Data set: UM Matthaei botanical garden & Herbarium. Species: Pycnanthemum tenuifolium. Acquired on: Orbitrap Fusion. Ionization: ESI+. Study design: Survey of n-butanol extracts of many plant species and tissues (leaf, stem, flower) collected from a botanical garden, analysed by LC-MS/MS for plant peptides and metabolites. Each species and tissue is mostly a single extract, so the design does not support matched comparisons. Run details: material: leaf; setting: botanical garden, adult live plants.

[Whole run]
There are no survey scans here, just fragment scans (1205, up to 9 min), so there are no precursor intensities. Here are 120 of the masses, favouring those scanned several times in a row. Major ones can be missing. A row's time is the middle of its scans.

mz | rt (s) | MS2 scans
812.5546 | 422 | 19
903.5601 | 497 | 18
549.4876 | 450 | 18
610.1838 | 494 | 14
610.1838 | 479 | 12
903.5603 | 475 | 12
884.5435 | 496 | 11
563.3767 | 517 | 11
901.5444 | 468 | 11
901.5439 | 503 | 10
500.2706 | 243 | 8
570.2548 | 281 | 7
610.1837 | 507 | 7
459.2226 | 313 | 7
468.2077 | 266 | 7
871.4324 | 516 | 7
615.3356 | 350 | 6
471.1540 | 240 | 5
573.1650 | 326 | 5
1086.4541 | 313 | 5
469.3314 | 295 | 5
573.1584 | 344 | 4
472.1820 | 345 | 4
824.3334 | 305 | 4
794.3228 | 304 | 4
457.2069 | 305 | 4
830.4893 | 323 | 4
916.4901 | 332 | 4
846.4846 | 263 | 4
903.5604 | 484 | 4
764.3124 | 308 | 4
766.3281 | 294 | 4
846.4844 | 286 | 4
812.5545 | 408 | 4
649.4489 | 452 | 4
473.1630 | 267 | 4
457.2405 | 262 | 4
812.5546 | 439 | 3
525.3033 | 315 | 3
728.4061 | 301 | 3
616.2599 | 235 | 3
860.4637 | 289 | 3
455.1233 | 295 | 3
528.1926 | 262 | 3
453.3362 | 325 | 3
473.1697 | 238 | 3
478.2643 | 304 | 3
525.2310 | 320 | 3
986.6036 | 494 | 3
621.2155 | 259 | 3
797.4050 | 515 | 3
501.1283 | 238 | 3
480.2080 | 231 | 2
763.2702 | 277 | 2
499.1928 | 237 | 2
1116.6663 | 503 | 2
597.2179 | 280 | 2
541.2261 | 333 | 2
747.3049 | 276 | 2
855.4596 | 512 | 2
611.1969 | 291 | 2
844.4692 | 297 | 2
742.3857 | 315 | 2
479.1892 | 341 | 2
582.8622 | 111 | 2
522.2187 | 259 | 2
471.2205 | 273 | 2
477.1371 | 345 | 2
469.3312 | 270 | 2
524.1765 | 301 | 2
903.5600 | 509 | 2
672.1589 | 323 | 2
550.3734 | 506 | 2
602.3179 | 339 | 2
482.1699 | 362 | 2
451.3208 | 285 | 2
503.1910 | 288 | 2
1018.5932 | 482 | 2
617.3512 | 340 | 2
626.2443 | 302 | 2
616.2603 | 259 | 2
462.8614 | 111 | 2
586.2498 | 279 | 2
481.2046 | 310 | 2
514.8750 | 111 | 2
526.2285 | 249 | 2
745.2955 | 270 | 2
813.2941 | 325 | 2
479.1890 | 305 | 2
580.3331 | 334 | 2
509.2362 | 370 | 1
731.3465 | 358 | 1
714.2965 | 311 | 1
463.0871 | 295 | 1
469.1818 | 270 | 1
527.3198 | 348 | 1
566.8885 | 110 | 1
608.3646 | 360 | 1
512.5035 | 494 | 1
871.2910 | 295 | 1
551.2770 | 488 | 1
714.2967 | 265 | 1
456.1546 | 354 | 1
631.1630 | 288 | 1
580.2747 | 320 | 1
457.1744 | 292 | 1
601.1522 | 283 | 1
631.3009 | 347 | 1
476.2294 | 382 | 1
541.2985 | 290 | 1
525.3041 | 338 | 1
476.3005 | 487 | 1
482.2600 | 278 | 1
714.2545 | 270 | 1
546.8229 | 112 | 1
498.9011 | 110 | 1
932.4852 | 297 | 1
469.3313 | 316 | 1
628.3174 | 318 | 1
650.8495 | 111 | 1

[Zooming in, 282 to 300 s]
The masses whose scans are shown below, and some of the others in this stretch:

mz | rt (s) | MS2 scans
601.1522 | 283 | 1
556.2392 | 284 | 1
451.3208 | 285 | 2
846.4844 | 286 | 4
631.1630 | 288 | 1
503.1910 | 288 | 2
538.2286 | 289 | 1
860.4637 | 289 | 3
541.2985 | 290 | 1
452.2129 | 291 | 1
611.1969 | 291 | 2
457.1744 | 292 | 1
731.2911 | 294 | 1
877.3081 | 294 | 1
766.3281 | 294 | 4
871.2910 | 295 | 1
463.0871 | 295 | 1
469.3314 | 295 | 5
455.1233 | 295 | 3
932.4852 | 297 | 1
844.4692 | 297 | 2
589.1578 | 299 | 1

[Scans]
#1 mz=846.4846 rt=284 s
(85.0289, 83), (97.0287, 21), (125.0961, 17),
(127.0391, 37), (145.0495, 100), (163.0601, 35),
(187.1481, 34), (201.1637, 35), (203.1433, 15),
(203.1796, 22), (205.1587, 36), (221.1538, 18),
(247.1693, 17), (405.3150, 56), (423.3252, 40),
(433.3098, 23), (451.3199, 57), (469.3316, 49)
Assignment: C42H72NO16+; most likely C42H68O16 as [M+NH4]+. No structure assigned. (p = 1.00). Class: Prenol lipids.
Peak formulas, by exact mass: m/z 469.3316 C30H45O4+ | m/z 451.3199 C30H43O3+ | m/z 433.3098 C30H41O2+ | m/z 423.3252 C29H43O2+ | m/z 405.3150 C29H41O+ | m/z 247.1693 C16H23O2+ | m/z 221.1538 C14H21O2+ | m/z 205.1587 C14H21O+ | m/z 203.1796 C15H23+ | m/z 203.1433 C14H19O+ | m/z 201.1637 C15H21+ | m/z 187.1481 C14H19+ | m/z 163.0601 C6H11O5+ | m/z 145.0495 C6H9O4+ | m/z 127.0391 C6H7O3+ | m/z 125.0961 C8H13O+ | m/z 97.0287 C5H5O2+ | m/z 85.0289 C4H5O2+

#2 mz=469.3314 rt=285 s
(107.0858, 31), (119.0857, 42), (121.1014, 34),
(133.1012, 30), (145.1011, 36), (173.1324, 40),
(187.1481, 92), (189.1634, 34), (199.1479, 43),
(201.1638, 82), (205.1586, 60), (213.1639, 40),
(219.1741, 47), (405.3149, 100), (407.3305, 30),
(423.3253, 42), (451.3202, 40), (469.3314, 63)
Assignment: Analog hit: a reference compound | C=C(C)C1CCC2(C(=O)O)CCC3(C)C(CCC4C5(C)CCC(=O)C(C)(C)C5C(O)CC43C)C12 | [M+H]+ | delta -2.0157 | -H2. 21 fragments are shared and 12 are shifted. Ion C30H45O4+, neutral C30H44O4. Suggests two fewer hydrogens (one more ring or double bond). Treat the relationship as a lead only.
Peak formulas, by exact mass: m/z 469.3314 precursor | m/z 451.3202 C30H43O3+ (H2O lost) | m/z 407.3305 C29H43O+ (CH2O3 lost) | m/z 405.3149 C29H41O+ (CH2O2 + H2O lost) | m/z 219.1741 C15H23O+ | m/z 213.1639 C16H21+ | m/z 205.1586 C14H21O+ | m/z 201.1638 C15H21+ | m/z 199.1479 C15H19+ | m/z 189.1634 C14H21+ | m/z 187.1481 C14H19+ | m/z 173.1324 C13H17+ | m/z 145.1011 C11H13+ | m/z 133.1012 C10H13+ | m/z 121.1014 C9H13+ | m/z 119.0857 C9H11+ | m/z 107.0858 C8H11+

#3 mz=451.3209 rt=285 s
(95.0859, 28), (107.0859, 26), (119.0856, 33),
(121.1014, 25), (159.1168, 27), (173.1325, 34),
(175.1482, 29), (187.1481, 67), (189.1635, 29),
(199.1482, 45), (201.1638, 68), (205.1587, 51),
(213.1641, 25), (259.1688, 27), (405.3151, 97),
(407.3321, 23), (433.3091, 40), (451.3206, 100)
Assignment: The ion is C30H43O3+. (p = 1.00). Class: Prenol lipids.
Peak formulas, by exact mass: m/z 451.3206 precursor | m/z 433.3091 C30H41O2+ (H2O lost) | m/z 407.3321 C29H43O+ (CO2 lost) | m/z 405.3151 C29H41O+ (CH2O2 lost) | m/z 259.1688 C17H23O2+ (C13H20O lost) | m/z 213.1641 C16H21+ | m/z 205.1587 C14H21O+ | m/z 201.1638 C15H21+ | m/z 199.1482 C15H19+ | m/z 189.1635 C14H21+ | m/z 187.1481 C14H19+ | m/z 175.1482 C13H19+ | m/z 173.1325 C13H17+ | m/z 159.1168 C12H15+ | m/z 121.1014 C9H13+ | m/z 119.0856 C9H11+ | m/z 107.0859 C8H11+ | m/z 95.0859 C7H11+

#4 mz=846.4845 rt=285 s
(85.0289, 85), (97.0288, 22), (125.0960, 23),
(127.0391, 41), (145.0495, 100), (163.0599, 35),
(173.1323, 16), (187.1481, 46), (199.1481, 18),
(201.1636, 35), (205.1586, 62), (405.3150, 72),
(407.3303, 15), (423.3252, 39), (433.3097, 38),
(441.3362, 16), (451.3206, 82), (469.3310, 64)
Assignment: C42H72NO16+; most likely C42H68O16 as [M+NH4]+. No structure assigned. (p = 1.00).
Peak formulas, by exact mass: m/z 469.3310 C30H45O4+ | m/z 451.3206 C30H43O3+ | m/z 441.3362 C29H45O3+ | m/z 433.3097 C30H41O2+ | m/z 423.3252 C29H43O2+ | m/z 407.3303 C29H43O+ | m/z 405.3150 C29H41O+ | m/z 205.1586 C14H21O+ | m/z 201.1636 C15H21+ | m/z 199.1481 C15H19+ | m/z 187.1481 C14H19+ | m/z 173.1323 C13H17+ | m/z 163.0599 C6H11O5+ | m/z 145.0495 C6H9O4+ | m/z 127.0391 C6H7O3+ | m/z 125.0960 C8H13O+ | m/z 97.0288 C5H5O2+ | m/z 85.0289 C4H5O2+

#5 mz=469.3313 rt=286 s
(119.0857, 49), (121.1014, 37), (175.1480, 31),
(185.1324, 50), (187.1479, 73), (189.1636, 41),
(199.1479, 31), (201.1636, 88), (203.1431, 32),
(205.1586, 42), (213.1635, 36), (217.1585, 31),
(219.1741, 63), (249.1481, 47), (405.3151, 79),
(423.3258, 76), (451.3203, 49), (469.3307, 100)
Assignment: Level 3: related to the [M+H]+ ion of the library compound, C=C(C)C1CCC2(C(=O)O)CCC3(C)C(CCC4C5(C)CCC(=O)C(C)(C)C5C(O)CC43C)C12, with -H2 (-2.0157 Da). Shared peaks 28, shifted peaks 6. Ion C30H45O4+, neutral C30H44O4. Treat the relationship as a lead only.
Peak formulas, by exact mass: m/z 469.3307 precursor | m/z 451.3203 C30H43O3+ (H2O lost) | m/z 405.3151 C29H41O+ (CH2O2 + H2O lost) | m/z 219.1741 C15H23O+ | m/z 217.1585 C15H21O+ | m/z 213.1635 C16H21+ | m/z 205.1586 C14H21O+ | m/z 203.1431 C14H19O+ | m/z 201.1636 C15H21+ | m/z 199.1479 C15H19+ | m/z 189.1636 C14H21+ | m/z 187.1479 C14H19+ | m/z 185.1324 C14H17+ | m/z 175.1480 C13H19+ | m/z 121.1014 C9H13+ | m/z 119.0857 C9H11+

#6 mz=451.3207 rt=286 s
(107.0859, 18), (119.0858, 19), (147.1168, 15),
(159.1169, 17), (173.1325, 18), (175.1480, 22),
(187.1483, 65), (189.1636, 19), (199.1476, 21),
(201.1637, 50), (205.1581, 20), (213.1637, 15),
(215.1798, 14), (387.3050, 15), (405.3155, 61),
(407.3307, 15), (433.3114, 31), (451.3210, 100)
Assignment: The ion is C30H43O3+. (p = 1.00). Class: Prenol lipids.
Peak formulas, by exact mass: m/z 451.3210 precursor | m/z 433.3114 C30H41O2+ (H2O lost) | m/z 407.3307 C29H43O+ (CO2 lost) | m/z 405.3155 C29H41O+ (CH2O2 lost) | m/z 387.3050 C29H39+ (CH2O2 + H2O lost) | m/z 215.1798 C16H23+ | m/z 213.1637 C16H21+ | m/z 205.1581 C14H21O+ | m/z 201.1637 C15H21+ | m/z 199.1476 C15H19+ | m/z 189.1636 C14H21+ | m/z 187.1483 C14H19+ | m/z 175.1480 C13H19+ | m/z 173.1325 C13H17+ | m/z 159.1169 C12H15+ | m/z 147.1168 C11H15+ | m/z 119.0858 C9H11+ | m/z 107.0859 C8H11+

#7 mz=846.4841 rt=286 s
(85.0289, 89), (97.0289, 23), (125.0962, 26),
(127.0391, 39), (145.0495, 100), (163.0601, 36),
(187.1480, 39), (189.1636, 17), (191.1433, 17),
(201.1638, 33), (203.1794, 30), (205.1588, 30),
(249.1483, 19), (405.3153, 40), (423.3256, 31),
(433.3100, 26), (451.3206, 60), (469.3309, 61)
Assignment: C42H72NO16+; most likely C42H68O16 as [M+NH4]+. No structure assigned. (p = 0.99). Class: Prenol lipids.
Peak formulas, by exact mass: m/z 469.3309 C30H45O4+ | m/z 451.3206 C30H43O3+ | m/z 433.3100 C30H41O2+ | m/z 423.3256 C29H43O2+ | m/z 405.3153 C29H41O+ | m/z 249.1483 C15H21O3+ | m/z 205.1588 C14H21O+ | m/z 203.1794 C15H23+ | m/z 201.1638 C15H21+ | m/z 191.1433 C13H19O+ | m/z 189.1636 C14H21+ | m/z 187.1480 C14H19+ | m/z 163.0601 C6H11O5+ | m/z 145.0495 C6H9O4+ | m/z 127.0391 C6H7O3+ | m/z 125.0962 C8H13O+ | m/z 97.0289 C5H5O2+ | m/z 85.0289 C4H5O2+

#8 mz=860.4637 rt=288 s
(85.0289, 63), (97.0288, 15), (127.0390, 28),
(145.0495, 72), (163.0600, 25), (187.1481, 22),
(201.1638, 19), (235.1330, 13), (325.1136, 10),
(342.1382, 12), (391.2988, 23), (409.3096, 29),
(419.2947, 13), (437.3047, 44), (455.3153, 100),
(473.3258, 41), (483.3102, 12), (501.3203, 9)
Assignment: C42H70NO17+; most likely C42H66O17 as [M+NH4]+. No structure assigned. (p = 1.00). Class: Prenol lipids.
Peak formulas, by exact mass: m/z 501.3203 C30H45O6+ | m/z 483.3102 C30H43O5+ | m/z 473.3258 C29H45O5+ | m/z 455.3153 C29H43O4+ | m/z 437.3047 C29H41O3+ | m/z 419.2947 C29H39O2+ | m/z 409.3096 C28H41O2+ | m/z 391.2988 C28H39O+ | m/z 342.1382 C12H24NO10+ | m/z 325.1136 C12H21O10+ | m/z 235.1330 C14H19O3+ | m/z 201.1638 C15H21+ | m/z 187.1481 C14H19+ | m/z 163.0600 C6H11O5+ | m/z 145.0495 C6H9O4+ | m/z 127.0390 C6H7O3+ | m/z 97.0288 C5H5O2+ | m/z 85.0289 C4H5O2+

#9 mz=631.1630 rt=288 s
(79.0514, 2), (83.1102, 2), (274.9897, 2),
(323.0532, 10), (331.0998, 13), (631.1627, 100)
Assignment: Tentatively Nitensoside A, COc1cc2oc(-c3ccc(O)cc3)cc(=O)c2c(O)c1OC1OC(COC2OC(C)C(O)C(O)C2O)C(O)C(O)C1O or a related isomer (C28H32O15, [M+Na]+). (p = 0.51).
Peak formulas, by exact mass: m/z 631.1627 precursor | m/z 331.0998 C12H20NaO9+ | m/z 323.0532 C16H12NaO6+

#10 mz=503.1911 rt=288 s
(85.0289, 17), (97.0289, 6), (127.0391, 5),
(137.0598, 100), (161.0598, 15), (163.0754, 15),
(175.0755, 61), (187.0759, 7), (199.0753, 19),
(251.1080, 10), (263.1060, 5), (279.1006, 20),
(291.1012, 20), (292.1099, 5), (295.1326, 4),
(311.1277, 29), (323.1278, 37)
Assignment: The ion is C26H31O10+. (p = 1.00).
Peak formulas, by exact mass: m/z 323.1278 C20H19O4+ (C6H12O6 lost) | m/z 311.1277 C19H19O4+ (C7H12O6 lost) | m/z 295.1326 C19H19O3+ | m/z 291.1012 C19H15O3+ | m/z 279.1006 C18H15O3+ | m/z 263.1060 C18H15O2+ | m/z 251.1080 C17H15O2+ | m/z 199.0753 C13H11O2+ | m/z 187.0759 C12H11O2+ | m/z 175.0755 C11H11O2+ | m/z 163.0754 C10H11O2+ | m/z 161.0598 C10H9O2+ | m/z 137.0598 C8H9O2+ | m/z 127.0391 C6H7O3+ | m/z 97.0289 C5H5O2+ | m/z 85.0289 C4H5O2+

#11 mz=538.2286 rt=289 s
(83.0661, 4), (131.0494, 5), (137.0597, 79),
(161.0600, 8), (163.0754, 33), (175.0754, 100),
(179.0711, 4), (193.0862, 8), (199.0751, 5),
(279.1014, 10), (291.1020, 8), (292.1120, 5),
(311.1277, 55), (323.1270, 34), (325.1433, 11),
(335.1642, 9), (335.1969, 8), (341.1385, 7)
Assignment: Tentatively COc1cc(C2Oc3c(OC)cc(C=CCO)cc3C2COC2OC(CO)C(O)C(O)C2O)ccc1O or a related isomer (C26H32O11, [M+NH4]+). (p = 0.52). Class: 2-arylbenzofuran flavonoids.
Peak formulas, by exact mass: m/z 341.1385 C20H21O5+ (C6H15NO6 lost) | m/z 325.1433 C20H21O4+ | m/z 311.1277 C19H19O4+ | m/z 292.1120 C22H14N+ | m/z 291.1020 C19H15O3+ | m/z 279.1014 C18H15O3+ | m/z 199.0751 C13H11O2+ | m/z 193.0862 C11H13O3+ | m/z 179.0711 C10H11O3+ | m/z 175.0754 C11H11O2+ | m/z 163.0754 C10H11O2+ | m/z 161.0600 C10H9O2+ | m/z 137.0597 C8H9O2+ | m/z 131.0494 C9H7O+

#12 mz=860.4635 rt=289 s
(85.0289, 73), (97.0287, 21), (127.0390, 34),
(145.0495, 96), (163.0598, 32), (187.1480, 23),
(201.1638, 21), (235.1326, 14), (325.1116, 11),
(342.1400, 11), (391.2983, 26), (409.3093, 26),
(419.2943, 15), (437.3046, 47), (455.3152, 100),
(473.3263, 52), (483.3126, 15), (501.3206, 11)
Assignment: C42H70NO17+; most likely C42H66O17 as [M+NH4]+. No structure assigned. (p = 1.00). Class: Prenol lipids.
Peak formulas, by exact mass: m/z 501.3206 C30H45O6+ | m/z 483.3126 C30H43O5+ | m/z 473.3263 C29H45O5+ | m/z 455.3152 C29H43O4+ | m/z 437.3046 C29H41O3+ | m/z 419.2943 C29H39O2+ | m/z 409.3093 C28H41O2+ | m/z 391.2983 C28H39O+ | m/z 342.1400 C12H24NO10+ | m/z 325.1116 C12H21O10+ | m/z 235.1326 C14H19O3+ | m/z 201.1638 C15H21+ | m/z 187.1480 C14H19+ | m/z 163.0598 C6H11O5+ | m/z 145.0495 C6H9O4+ | m/z 127.0390 C6H7O3+ | m/z 97.0287 C5H5O2+ | m/z 85.0289 C4H5O2+

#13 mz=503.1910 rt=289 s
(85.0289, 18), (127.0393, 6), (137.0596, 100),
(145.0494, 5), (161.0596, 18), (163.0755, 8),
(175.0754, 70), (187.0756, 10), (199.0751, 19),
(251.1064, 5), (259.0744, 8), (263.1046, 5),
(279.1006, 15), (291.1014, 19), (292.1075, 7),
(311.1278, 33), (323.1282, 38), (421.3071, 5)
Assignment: Comes out with scan 11, and the two masses fit one molecule, C26H32O11, as [M+NH4]+ there and [M+H-H2O]+ here. The ion is then C26H31O10+.
Peak formulas, by exact mass: m/z 323.1282 C20H19O4+ (C6H12O6 lost) | m/z 311.1278 C19H19O4+ (C7H12O6 lost) | m/z 291.1014 C19H15O3+ | m/z 279.1006 C18H15O3+ | m/z 259.0744 C18H11O2+ | m/z 251.1064 C17H15O2+ | m/z 199.0751 C13H11O2+ | m/z 187.0756 C12H11O2+ | m/z 175.0754 C11H11O2+ | m/z 163.0755 C10H11O2+ | m/z 161.0596 C10H9O2+ | m/z 145.0494 C6H9O4+ | m/z 137.0596 C8H9O2+ | m/z 127.0393 C6H7O3+ | m/z 85.0289 C4H5O2+

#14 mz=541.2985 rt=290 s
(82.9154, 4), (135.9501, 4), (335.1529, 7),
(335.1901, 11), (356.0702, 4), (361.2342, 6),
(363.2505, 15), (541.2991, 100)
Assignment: Ion formula probably C26H46NaO10+. This scan alone may not settle the call.

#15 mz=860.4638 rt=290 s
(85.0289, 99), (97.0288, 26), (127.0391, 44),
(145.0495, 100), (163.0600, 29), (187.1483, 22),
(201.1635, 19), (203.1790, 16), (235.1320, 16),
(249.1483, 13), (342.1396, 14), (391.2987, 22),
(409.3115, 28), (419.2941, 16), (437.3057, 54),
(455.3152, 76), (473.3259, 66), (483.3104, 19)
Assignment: C42H70NO17+; most likely C42H66O17 as [M+NH4]+. No structure assigned. (p = 1.00). Class: Prenol lipids.
Peak formulas, by exact mass: m/z 483.3104 C30H43O5+ | m/z 473.3259 C29H45O5+ | m/z 455.3152 C29H43O4+ | m/z 437.3057 C29H41O3+ | m/z 419.2941 C29H39O2+ | m/z 409.3115 C28H41O2+ | m/z 391.2987 C28H39O+ | m/z 342.1396 C12H24NO10+ | m/z 249.1483 C15H21O3+ | m/z 235.1320 C14H19O3+ | m/z 203.1790 C15H23+ | m/z 201.1635 C15H21+ | m/z 187.1483 C14H19+ | m/z 163.0600 C6H11O5+ | m/z 145.0495 C6H9O4+ | m/z 127.0391 C6H7O3+ | m/z 97.0288 C5H5O2+ | m/z 85.0289 C4H5O2+

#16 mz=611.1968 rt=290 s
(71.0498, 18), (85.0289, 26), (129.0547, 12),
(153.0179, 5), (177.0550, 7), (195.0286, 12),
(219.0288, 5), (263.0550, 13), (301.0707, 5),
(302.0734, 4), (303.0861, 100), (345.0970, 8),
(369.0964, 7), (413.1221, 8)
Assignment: [M+H]+ of C28H34O15: Neohesperidin, COc1ccc(C2CC(=O)c3c(O)cc(OC4OC(CO)C(O)C(O)C4OC4OC(C)C(O)C(O)C4O)cc3O2)cc1O, or an isomer much like it. (p = 1.00). Class: Flavonoids.
Peak formulas, by exact mass: m/z 413.1221 C22H21O8+ (C6H14O7 lost) | m/z 369.0964 C20H17O7+ | m/z 345.0970 C18H17O7+ | m/z 303.0861 C16H15O6+ | m/z 301.0707 C16H13O6+ | m/z 263.0550 C13H11O6+ | m/z 219.0288 C11H7O5+ | m/z 195.0286 C9H7O5+ | m/z 177.0550 C10H9O3+ | m/z 153.0179 C7H5O4+ | m/z 129.0547 C6H9O3+ | m/z 85.0289 C4H5O2+ | m/z 71.0498 C4H7O+

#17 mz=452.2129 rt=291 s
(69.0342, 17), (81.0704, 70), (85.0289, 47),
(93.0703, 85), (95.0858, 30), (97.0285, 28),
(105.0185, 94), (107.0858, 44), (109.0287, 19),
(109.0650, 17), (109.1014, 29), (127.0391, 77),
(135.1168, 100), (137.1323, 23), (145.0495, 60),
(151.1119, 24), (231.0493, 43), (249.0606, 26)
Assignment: C19H34NO11+; most likely C19H30O11 as [M+NH4]+. No structure assigned. (p = 0.96).
Peak formulas, by exact mass: m/z 249.0606 C9H13O8+ | m/z 231.0493 C9H11O7+ | m/z 151.1119 C10H15O+ | m/z 145.0495 C6H9O4+ | m/z 137.1323 C10H17+ | m/z 135.1168 C10H15+ | m/z 127.0391 C6H7O3+ | m/z 109.1014 C8H13+ | m/z 109.0650 C7H9O+ | m/z 109.0287 C6H5O2+ | m/z 107.0858 C8H11+ | m/z 105.0185 C3H5O4+ | m/z 97.0285 C5H5O2+ | m/z 95.0858 C7H11+ | m/z 93.0703 C7H9+ | m/z 85.0289 C4H5O2+ | m/z 81.0704 C6H9+ | m/z 69.0342 C4H5O+

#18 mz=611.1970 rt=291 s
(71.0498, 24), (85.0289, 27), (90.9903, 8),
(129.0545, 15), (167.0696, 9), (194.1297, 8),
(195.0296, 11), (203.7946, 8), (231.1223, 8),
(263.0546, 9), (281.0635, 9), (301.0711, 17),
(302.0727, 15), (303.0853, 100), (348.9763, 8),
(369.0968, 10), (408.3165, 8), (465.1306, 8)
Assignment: [M+H]+ of C28H34O15: Neohesperidin, COc1ccc(C2CC(=O)c3c(O)cc(OC4OC(CO)C(O)C(O)C4OC4OC(C)C(O)C(O)C4O)cc3O2)cc1O, or an isomer much like it. (p = 0.90).
Peak formulas, by exact mass: m/z 369.0968 C20H17O7+ | m/z 303.0853 C16H15O6+ | m/z 301.0711 C16H13O6+ | m/z 263.0546 C13H11O6+ | m/z 231.1223 C11H19O5+ | m/z 195.0296 C9H7O5+ | m/z 167.0696 C9H11O3+ | m/z 129.0545 C6H9O3+ | m/z 85.0289 C4H5O2+ | m/z 71.0498 C4H7O+

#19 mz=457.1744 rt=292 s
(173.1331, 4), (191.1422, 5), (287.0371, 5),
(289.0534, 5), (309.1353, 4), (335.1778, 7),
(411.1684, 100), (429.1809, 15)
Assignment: Precursor loses CO to 429.1809, CH2O2 to 411.1684. Formula: undetermined. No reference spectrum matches.

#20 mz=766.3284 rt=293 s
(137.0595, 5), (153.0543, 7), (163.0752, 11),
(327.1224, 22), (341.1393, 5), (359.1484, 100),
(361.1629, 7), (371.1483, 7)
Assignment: C37H52NO16+; most likely C37H48O16 as [M+NH4]+. No structure assigned. (p = 0.98). Class: 2-arylbenzofuran flavonoids.
Peak formulas, by exact mass: m/z 371.1483 C21H23O6+ | m/z 359.1484 C20H23O6+ | m/z 341.1393 C20H21O5+ | m/z 327.1224 C19H19O5+ | m/z 163.0752 C10H11O2+ | m/z 153.0543 C8H9O3+ | m/z 137.0595 C8H9O2+

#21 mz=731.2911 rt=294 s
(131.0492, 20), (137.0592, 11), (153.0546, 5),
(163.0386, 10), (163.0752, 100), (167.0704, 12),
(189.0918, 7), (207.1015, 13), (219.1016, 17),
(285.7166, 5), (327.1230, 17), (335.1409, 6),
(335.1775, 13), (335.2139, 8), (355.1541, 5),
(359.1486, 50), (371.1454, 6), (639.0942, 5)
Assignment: Appears at about the same time as scan 20, and the two masses fit one molecule, C37H48O16, as [M+NH4]+ there and [M+H-H2O]+ here. The ion is then C37H47O15+.
Peak formulas, by exact mass: m/z 359.1486 C20H23O6+ | m/z 355.1541 C21H23O5+ | m/z 327.1230 C19H19O5+ | m/z 219.1016 C13H15O3+ | m/z 207.1015 C12H15O3+ | m/z 189.0918 C12H13O2+ | m/z 167.0704 C9H11O3+ | m/z 163.0752 C10H11O2+ | m/z 163.0386 C9H7O3+ | m/z 153.0546 C8H9O3+ | m/z 137.0592 C8H9O2+ | m/z 131.0492 C9H7O+

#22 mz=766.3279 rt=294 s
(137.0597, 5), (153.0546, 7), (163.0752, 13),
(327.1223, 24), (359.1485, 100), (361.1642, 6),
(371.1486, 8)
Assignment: C37H52NO16+; most likely C37H48O16 as [M+NH4]+. No structure assigned. (p = 0.99). Class: 2-arylbenzofuran flavonoids.
Peak formulas, by exact mass: m/z 371.1486 C21H23O6+ | m/z 361.1642 C20H25O6+ | m/z 359.1485 C20H23O6+ | m/z 327.1223 C19H19O5+ | m/z 163.0752 C10H11O2+ | m/z 153.0546 C8H9O3+ | m/z 137.0597 C8H9O2+

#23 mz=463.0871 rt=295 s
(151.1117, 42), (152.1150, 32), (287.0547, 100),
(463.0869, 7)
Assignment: Tentatively Luteolin 7-glucuronide, O=C(O)C1OC(Oc2cc(O)c3c(=O)cc(-c4ccc(O)c(O)c4)oc3c2)C(O)C(O)C1O or a related isomer (C21H18O12, [M+H]+). (p = 0.66).
Peak formulas, by exact mass: m/z 463.0869 precursor | m/z 287.0547 C15H11O6+ (C6H8O6 lost)

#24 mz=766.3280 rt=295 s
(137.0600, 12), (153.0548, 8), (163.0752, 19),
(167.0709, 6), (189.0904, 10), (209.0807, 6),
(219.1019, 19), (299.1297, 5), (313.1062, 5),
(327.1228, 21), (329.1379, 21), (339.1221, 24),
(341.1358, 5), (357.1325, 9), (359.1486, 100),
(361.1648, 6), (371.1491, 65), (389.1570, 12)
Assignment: C37H52NO16+; most likely C37H48O16 as [M+NH4]+. No structure assigned. (p = 0.97). Class: 2-arylbenzofuran flavonoids.
Peak formulas, by exact mass: m/z 371.1491 C21H23O6+ | m/z 361.1648 C20H25O6+ | m/z 359.1486 C20H23O6+ | m/z 357.1325 C20H21O6+ | m/z 339.1221 C20H19O5+ | m/z 329.1379 C19H21O5+ | m/z 327.1228 C19H19O5+ | m/z 313.1062 C18H17O5+ | m/z 219.1019 C13H15O3+ | m/z 209.0807 C11H13O4+ | m/z 189.0904 C12H13O2+ | m/z 167.0709 C9H11O3+ | m/z 163.0752 C10H11O2+ | m/z 153.0548 C8H9O3+ | m/z 137.0600 C8H9O2+

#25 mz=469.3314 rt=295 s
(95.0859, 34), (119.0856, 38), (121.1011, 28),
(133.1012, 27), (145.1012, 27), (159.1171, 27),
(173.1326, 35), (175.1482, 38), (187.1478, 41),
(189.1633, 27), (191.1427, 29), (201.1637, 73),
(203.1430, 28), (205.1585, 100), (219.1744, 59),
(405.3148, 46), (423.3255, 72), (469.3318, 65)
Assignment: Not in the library, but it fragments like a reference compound (C=C(C)C1CCC2(C(=O)O)CCC3(C)C(CCC4C5(C)CCC(=O)C(C)(C)C5C(O)CC43C)C12) offset by -2.0157 = -H2. (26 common, 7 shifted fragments) Formula C30H44O4, [M+H]+. Treat the relationship as a lead only.
Peak formulas, by exact mass: m/z 469.3318 precursor | m/z 405.3148 C29H41O+ (CH2O2 + H2O lost) | m/z 219.1744 C15H23O+ | m/z 205.1585 C14H21O+ | m/z 203.1430 C14H19O+ | m/z 201.1637 C15H21+ | m/z 191.1427 C13H19O+ | m/z 189.1633 C14H21+ | m/z 187.1478 C14H19+ | m/z 175.1482 C13H19+ | m/z 173.1326 C13H17+ | m/z 159.1171 C12H15+ | m/z 145.1012 C11H13+ | m/z 133.1012 C10H13+ | m/z 121.1011 C9H13+ | m/z 119.0856 C9H11+ | m/z 95.0859 C7H11+

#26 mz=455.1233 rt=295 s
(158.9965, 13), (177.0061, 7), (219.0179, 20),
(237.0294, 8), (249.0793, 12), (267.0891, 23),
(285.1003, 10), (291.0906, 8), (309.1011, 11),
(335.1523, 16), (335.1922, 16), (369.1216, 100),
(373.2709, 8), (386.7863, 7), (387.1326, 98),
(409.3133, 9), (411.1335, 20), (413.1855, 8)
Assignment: Precursor loses CO2 to 411.1335. Tentative formulas, best first: C18H23N4O8S+, score 0.19. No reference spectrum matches.

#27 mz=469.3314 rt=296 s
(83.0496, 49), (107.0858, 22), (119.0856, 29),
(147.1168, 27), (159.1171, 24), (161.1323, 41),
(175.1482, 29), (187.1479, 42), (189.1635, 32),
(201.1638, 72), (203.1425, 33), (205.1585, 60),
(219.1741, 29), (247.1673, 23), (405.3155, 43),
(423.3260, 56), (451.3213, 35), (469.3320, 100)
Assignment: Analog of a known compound (C=C(C)C1CCC2(C(=O)O)CCC3(C)C(CCC4C5(C)CCC(=O)C(C)(C)C5C(O)CC43C)C12); mass difference -2.0157, -H2. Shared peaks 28, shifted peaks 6. Likely C30H44O4, observed as [M+H]+. The scaffold is a hypothesis.
Peak formulas, by exact mass: m/z 469.3320 precursor | m/z 451.3213 C30H43O3+ (H2O lost) | m/z 405.3155 C29H41O+ (CH2O2 + H2O lost) | m/z 219.1741 C15H23O+ | m/z 205.1585 C14H21O+ | m/z 203.1425 C14H19O+ | m/z 201.1638 C15H21+ | m/z 189.1635 C14H21+ | m/z 187.1479 C14H19+ | m/z 175.1482 C13H19+ | m/z 161.1323 C12H17+ | m/z 159.1171 C12H15+ | m/z 147.1168 C11H15+ | m/z 119.0856 C9H11+ | m/z 107.0858 C8H11+

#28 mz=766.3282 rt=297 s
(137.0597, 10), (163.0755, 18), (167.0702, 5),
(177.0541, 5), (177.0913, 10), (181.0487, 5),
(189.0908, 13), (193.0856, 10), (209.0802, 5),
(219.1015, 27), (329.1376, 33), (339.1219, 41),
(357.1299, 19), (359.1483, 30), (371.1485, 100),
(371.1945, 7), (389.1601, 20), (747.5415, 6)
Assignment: C37H52NO16+; most likely C37H48O16 as [M+NH4]+. No structure assigned. (p = 0.94).
Peak formulas, by exact mass: m/z 389.1601 C21H25O7+ | m/z 371.1485 C21H23O6+ | m/z 359.1483 C20H23O6+ | m/z 339.1219 C20H19O5+ | m/z 329.1376 C19H21O5+ | m/z 219.1015 C13H15O3+ | m/z 209.0802 C11H13O4+ | m/z 193.0856 C11H13O3+ | m/z 189.0908 C12H13O2+ | m/z 181.0487 C9H9O4+ | m/z 177.0913 C11H13O2+ | m/z 177.0541 C10H9O3+ | m/z 167.0702 C9H11O3+ | m/z 163.0755 C10H11O2+ | m/z 137.0597 C8H9O2+

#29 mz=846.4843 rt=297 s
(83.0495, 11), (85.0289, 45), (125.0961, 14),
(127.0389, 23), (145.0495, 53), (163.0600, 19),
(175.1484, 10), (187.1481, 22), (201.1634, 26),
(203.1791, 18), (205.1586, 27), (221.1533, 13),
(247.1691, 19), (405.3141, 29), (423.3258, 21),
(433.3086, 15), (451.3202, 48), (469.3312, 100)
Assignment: C42H72NO16+; most likely C42H68O16 as [M+NH4]+. No structure assigned. (p = 0.99). Class: Prenol lipids.
Peak formulas, by exact mass: m/z 469.3312 C30H45O4+ | m/z 451.3202 C30H43O3+ | m/z 433.3086 C30H41O2+ | m/z 423.3258 C29H43O2+ | m/z 405.3141 C29H41O+ | m/z 247.1691 C16H23O2+ | m/z 221.1533 C14H21O2+ | m/z 205.1586 C14H21O+ | m/z 203.1791 C15H23+ | m/z 201.1634 C15H21+ | m/z 187.1481 C14H19+ | m/z 175.1484 C13H19+ | m/z 163.0600 C6H11O5+ | m/z 145.0495 C6H9O4+ | m/z 127.0389 C6H7O3+ | m/z 125.0961 C8H13O+ | m/z 85.0289 C4H5O2+ | m/z 83.0495 C5H7O+

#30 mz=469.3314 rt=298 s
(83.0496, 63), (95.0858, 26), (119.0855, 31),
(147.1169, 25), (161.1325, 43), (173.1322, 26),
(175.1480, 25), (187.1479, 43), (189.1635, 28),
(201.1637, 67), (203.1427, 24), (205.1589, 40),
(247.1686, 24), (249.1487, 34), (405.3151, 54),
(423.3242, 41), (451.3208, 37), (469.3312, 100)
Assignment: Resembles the [M+H-H2O]+ spectrum of Asiatic Acid (CC1CCC2(C(=O)O)CCC3(C)C(=CCC4C5(C)CC(O)C(O)C(C)(CO)C5CCC43C)C2C1C, m/z 471.3469); the precursor differs by -H2. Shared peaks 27, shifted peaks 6. Ion formula C30H45O4+. The scaffold is a hypothesis.
Peak formulas, by exact mass: m/z 469.3312 precursor | m/z 451.3208 C30H43O3+ (H2O lost) | m/z 423.3242 C29H43O2+ (CH2O2 lost) | m/z 405.3151 C29H41O+ (CH2O2 + H2O lost) | m/z 247.1686 C16H23O2+ | m/z 205.1589 C14H21O+ | m/z 203.1427 C14H19O+ | m/z 201.1637 C15H21+ | m/z 189.1635 C14H21+ | m/z 187.1479 C14H19+ | m/z 175.1480 C13H19+ | m/z 173.1322 C13H17+ | m/z 161.1325 C12H17+ | m/z 147.1169 C11H15+ | m/z 119.0855 C9H11+ | m/z 95.0858 C7H11+

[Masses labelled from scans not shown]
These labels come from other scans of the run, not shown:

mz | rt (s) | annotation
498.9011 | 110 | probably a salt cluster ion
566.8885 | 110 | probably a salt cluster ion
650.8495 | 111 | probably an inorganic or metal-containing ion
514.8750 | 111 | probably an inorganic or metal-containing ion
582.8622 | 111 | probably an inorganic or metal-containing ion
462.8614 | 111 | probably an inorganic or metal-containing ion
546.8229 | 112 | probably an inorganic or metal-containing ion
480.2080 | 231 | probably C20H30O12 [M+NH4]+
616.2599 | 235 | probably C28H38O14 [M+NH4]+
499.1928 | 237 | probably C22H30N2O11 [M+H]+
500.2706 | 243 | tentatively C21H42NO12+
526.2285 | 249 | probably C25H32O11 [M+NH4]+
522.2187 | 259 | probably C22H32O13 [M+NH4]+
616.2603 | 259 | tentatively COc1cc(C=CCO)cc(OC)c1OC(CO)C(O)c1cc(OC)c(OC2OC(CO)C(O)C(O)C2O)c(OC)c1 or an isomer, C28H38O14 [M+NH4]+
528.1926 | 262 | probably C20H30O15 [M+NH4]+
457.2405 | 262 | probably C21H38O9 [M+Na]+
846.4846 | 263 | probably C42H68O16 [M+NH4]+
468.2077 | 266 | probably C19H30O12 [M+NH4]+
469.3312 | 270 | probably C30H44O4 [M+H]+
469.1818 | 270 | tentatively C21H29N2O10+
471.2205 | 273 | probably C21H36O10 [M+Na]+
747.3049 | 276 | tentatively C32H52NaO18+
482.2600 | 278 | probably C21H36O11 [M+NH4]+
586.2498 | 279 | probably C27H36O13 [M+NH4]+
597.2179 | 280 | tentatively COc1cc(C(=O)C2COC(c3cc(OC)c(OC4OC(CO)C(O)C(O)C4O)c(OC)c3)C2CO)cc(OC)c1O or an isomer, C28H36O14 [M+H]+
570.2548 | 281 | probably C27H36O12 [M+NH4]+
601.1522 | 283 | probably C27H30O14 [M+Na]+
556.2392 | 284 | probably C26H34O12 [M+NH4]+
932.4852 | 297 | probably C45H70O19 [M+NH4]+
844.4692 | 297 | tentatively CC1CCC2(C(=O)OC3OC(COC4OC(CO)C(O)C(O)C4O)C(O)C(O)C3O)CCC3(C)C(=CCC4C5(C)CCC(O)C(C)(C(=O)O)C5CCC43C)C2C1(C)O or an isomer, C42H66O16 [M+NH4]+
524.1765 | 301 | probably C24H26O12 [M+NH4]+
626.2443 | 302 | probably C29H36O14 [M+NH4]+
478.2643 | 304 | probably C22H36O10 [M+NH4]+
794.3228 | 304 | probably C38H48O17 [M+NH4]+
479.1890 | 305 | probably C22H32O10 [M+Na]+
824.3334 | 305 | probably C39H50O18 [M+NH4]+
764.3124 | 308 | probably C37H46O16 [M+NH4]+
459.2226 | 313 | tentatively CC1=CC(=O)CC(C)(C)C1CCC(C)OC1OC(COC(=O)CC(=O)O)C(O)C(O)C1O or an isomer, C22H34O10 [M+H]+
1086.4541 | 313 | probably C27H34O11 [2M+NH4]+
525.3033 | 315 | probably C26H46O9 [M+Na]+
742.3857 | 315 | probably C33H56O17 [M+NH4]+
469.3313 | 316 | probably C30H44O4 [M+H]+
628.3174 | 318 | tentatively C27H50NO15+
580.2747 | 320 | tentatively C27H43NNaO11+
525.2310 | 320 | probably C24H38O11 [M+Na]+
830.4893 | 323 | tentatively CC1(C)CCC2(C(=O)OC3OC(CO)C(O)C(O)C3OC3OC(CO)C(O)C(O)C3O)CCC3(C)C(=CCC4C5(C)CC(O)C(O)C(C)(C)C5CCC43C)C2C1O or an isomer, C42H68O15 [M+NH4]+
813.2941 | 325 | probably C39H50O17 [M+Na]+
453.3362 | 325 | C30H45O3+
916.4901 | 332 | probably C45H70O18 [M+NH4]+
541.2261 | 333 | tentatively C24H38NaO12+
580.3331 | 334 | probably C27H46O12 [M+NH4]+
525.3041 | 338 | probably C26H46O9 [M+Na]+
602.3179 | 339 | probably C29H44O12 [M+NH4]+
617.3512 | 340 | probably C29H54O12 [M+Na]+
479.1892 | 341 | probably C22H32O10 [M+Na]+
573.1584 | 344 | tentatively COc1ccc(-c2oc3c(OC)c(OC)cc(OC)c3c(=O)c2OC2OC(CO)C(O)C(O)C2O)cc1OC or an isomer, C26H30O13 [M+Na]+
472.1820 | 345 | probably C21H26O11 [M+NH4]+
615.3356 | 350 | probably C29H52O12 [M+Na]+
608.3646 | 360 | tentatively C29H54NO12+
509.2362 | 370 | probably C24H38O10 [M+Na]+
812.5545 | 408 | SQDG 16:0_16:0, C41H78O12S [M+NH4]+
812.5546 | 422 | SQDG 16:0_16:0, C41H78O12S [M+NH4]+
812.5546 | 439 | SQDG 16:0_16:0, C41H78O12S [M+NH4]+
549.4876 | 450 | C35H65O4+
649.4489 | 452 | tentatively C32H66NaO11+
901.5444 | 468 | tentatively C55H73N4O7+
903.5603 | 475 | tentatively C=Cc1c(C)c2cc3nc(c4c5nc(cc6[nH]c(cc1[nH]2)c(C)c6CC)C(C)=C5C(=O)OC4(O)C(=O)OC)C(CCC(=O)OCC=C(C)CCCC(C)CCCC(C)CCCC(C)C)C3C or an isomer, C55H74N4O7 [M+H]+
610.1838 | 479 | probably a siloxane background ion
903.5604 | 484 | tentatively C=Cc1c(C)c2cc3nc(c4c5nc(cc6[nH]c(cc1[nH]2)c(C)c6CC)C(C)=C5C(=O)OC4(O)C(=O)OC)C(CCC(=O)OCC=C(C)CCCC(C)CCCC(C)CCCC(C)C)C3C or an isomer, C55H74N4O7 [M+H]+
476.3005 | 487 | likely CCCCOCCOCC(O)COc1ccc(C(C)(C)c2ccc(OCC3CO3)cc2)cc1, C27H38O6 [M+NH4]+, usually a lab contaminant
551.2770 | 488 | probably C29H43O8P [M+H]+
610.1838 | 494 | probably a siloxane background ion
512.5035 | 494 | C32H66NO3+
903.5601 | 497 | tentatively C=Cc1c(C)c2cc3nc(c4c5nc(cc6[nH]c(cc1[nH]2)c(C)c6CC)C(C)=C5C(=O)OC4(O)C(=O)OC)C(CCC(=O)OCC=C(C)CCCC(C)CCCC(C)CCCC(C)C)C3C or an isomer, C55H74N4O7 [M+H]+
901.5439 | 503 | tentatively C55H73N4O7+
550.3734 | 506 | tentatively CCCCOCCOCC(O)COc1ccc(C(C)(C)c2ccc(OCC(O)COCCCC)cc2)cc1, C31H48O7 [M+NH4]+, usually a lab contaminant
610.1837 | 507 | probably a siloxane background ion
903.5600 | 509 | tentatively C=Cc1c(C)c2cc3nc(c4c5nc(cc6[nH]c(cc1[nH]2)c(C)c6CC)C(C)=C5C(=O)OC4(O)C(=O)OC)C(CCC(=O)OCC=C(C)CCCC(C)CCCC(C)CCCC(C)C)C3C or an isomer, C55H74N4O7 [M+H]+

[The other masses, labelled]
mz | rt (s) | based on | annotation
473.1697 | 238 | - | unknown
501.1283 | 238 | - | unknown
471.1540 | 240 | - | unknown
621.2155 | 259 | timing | probably [M+Na]+ of the molecule that gives 616.2603 (C28H38O14)
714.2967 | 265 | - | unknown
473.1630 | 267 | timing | probably [M+Na]+ of the molecule that gives 468.2077 (C19H30O12)
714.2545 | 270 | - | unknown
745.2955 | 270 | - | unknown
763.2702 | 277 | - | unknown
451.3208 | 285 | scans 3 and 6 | C30H43O3+
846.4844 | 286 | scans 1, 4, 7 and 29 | probably C42H68O16 [M+NH4]+
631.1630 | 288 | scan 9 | tentatively Nitensoside A or an isomer, C28H32O15 [M+Na]+
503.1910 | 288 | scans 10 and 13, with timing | probably [M+H-H2O]+ of the molecule that gives 538.2286 (C26H32O11)
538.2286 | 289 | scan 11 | tentatively COc1cc(C2Oc3c(OC)cc(C=CCO)cc3C2COC2OC(CO)C(O)C(O)C2O)ccc1O or an isomer, C26H32O11 [M+NH4]+
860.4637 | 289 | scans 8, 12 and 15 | probably C42H66O17 [M+NH4]+
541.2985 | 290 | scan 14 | tentatively C26H46NaO10+
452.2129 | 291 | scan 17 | probably C19H30O11 [M+NH4]+
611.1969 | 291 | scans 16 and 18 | Neohesperidin or an isomer, C28H34O15 [M+H]+
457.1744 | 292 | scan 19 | unknown
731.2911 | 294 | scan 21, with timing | probably [M+H-H2O]+ of the molecule that gives 766.3281 (C37H48O16)
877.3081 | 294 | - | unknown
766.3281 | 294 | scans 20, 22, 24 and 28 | probably C37H48O16 [M+NH4]+
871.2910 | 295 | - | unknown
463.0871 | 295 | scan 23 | tentatively Luteolin 7-glucuronide or an isomer, C21H18O12 [M+H]+
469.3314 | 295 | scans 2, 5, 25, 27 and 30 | probably C30H44O4 [M+H]+
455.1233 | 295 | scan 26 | unknown
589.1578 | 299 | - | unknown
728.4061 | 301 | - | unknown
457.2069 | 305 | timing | probably [M+H]+ of the molecule that gives 479.1890 (C22H32O10)
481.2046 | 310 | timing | probably [M+Na]+ of the molecule that gives 459.2226 (C22H34O10)
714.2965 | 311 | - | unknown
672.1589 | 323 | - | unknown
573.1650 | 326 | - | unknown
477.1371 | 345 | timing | probably [M+Na]+ of the molecule that gives 472.1820 (C21H26O11)
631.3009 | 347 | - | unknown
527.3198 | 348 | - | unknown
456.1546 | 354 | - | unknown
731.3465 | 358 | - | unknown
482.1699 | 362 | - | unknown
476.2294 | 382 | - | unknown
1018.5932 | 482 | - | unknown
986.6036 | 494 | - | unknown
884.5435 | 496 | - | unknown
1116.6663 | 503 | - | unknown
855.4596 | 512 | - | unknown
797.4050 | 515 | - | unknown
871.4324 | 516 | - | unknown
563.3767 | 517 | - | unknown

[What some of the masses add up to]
- At 259 s, 2 masses probably come from one molecule, tentatively COc1cc(C=CCO)cc(OC)c1OC(CO)C(O)c1cc(OC)c(OC2OC(CO)C(O)C(O)C2O)c(OC)c1 or an isomer (C28H38O14): 616.2603 [M+NH4]+ and 621.2155 [M+Na]+.
- At 266 s, 2 masses probably come from one molecule, C19H30O12: 468.2077 [M+NH4]+ and 473.1630 [M+Na]+.
- At 289 s, 2 masses probably come from one molecule, tentatively COc1cc(C2Oc3c(OC)cc(C=CCO)cc3C2COC2OC(CO)C(O)C(O)C2O)ccc1O or an isomer (C26H32O11): 538.2286 [M+NH4]+ and 503.1910 [M+H-H2O]+.
- At 294 s, 2 masses probably come from one molecule, C37H48O16: 766.3281 [M+NH4]+ and 731.2911 [M+H-H2O]+.
- At 305 s, 2 masses probably come from one molecule, C22H32O10: 479.1890 [M+Na]+ and 457.2069 [M+H]+.
- At 313 s, 2 masses probably come from one molecule, tentatively CC1=CC(=O)CC(C)(C)C1CCC(C)OC1OC(COC(=O)CC(=O)O)C(O)C(O)C1O or an isomer (C22H34O10): 459.2226 [M+H]+ and 481.2046 [M+Na]+.
- At 345 s, 2 masses probably come from one molecule, C21H26O11: 472.1820 [M+NH4]+ and 477.1371 [M+Na]+.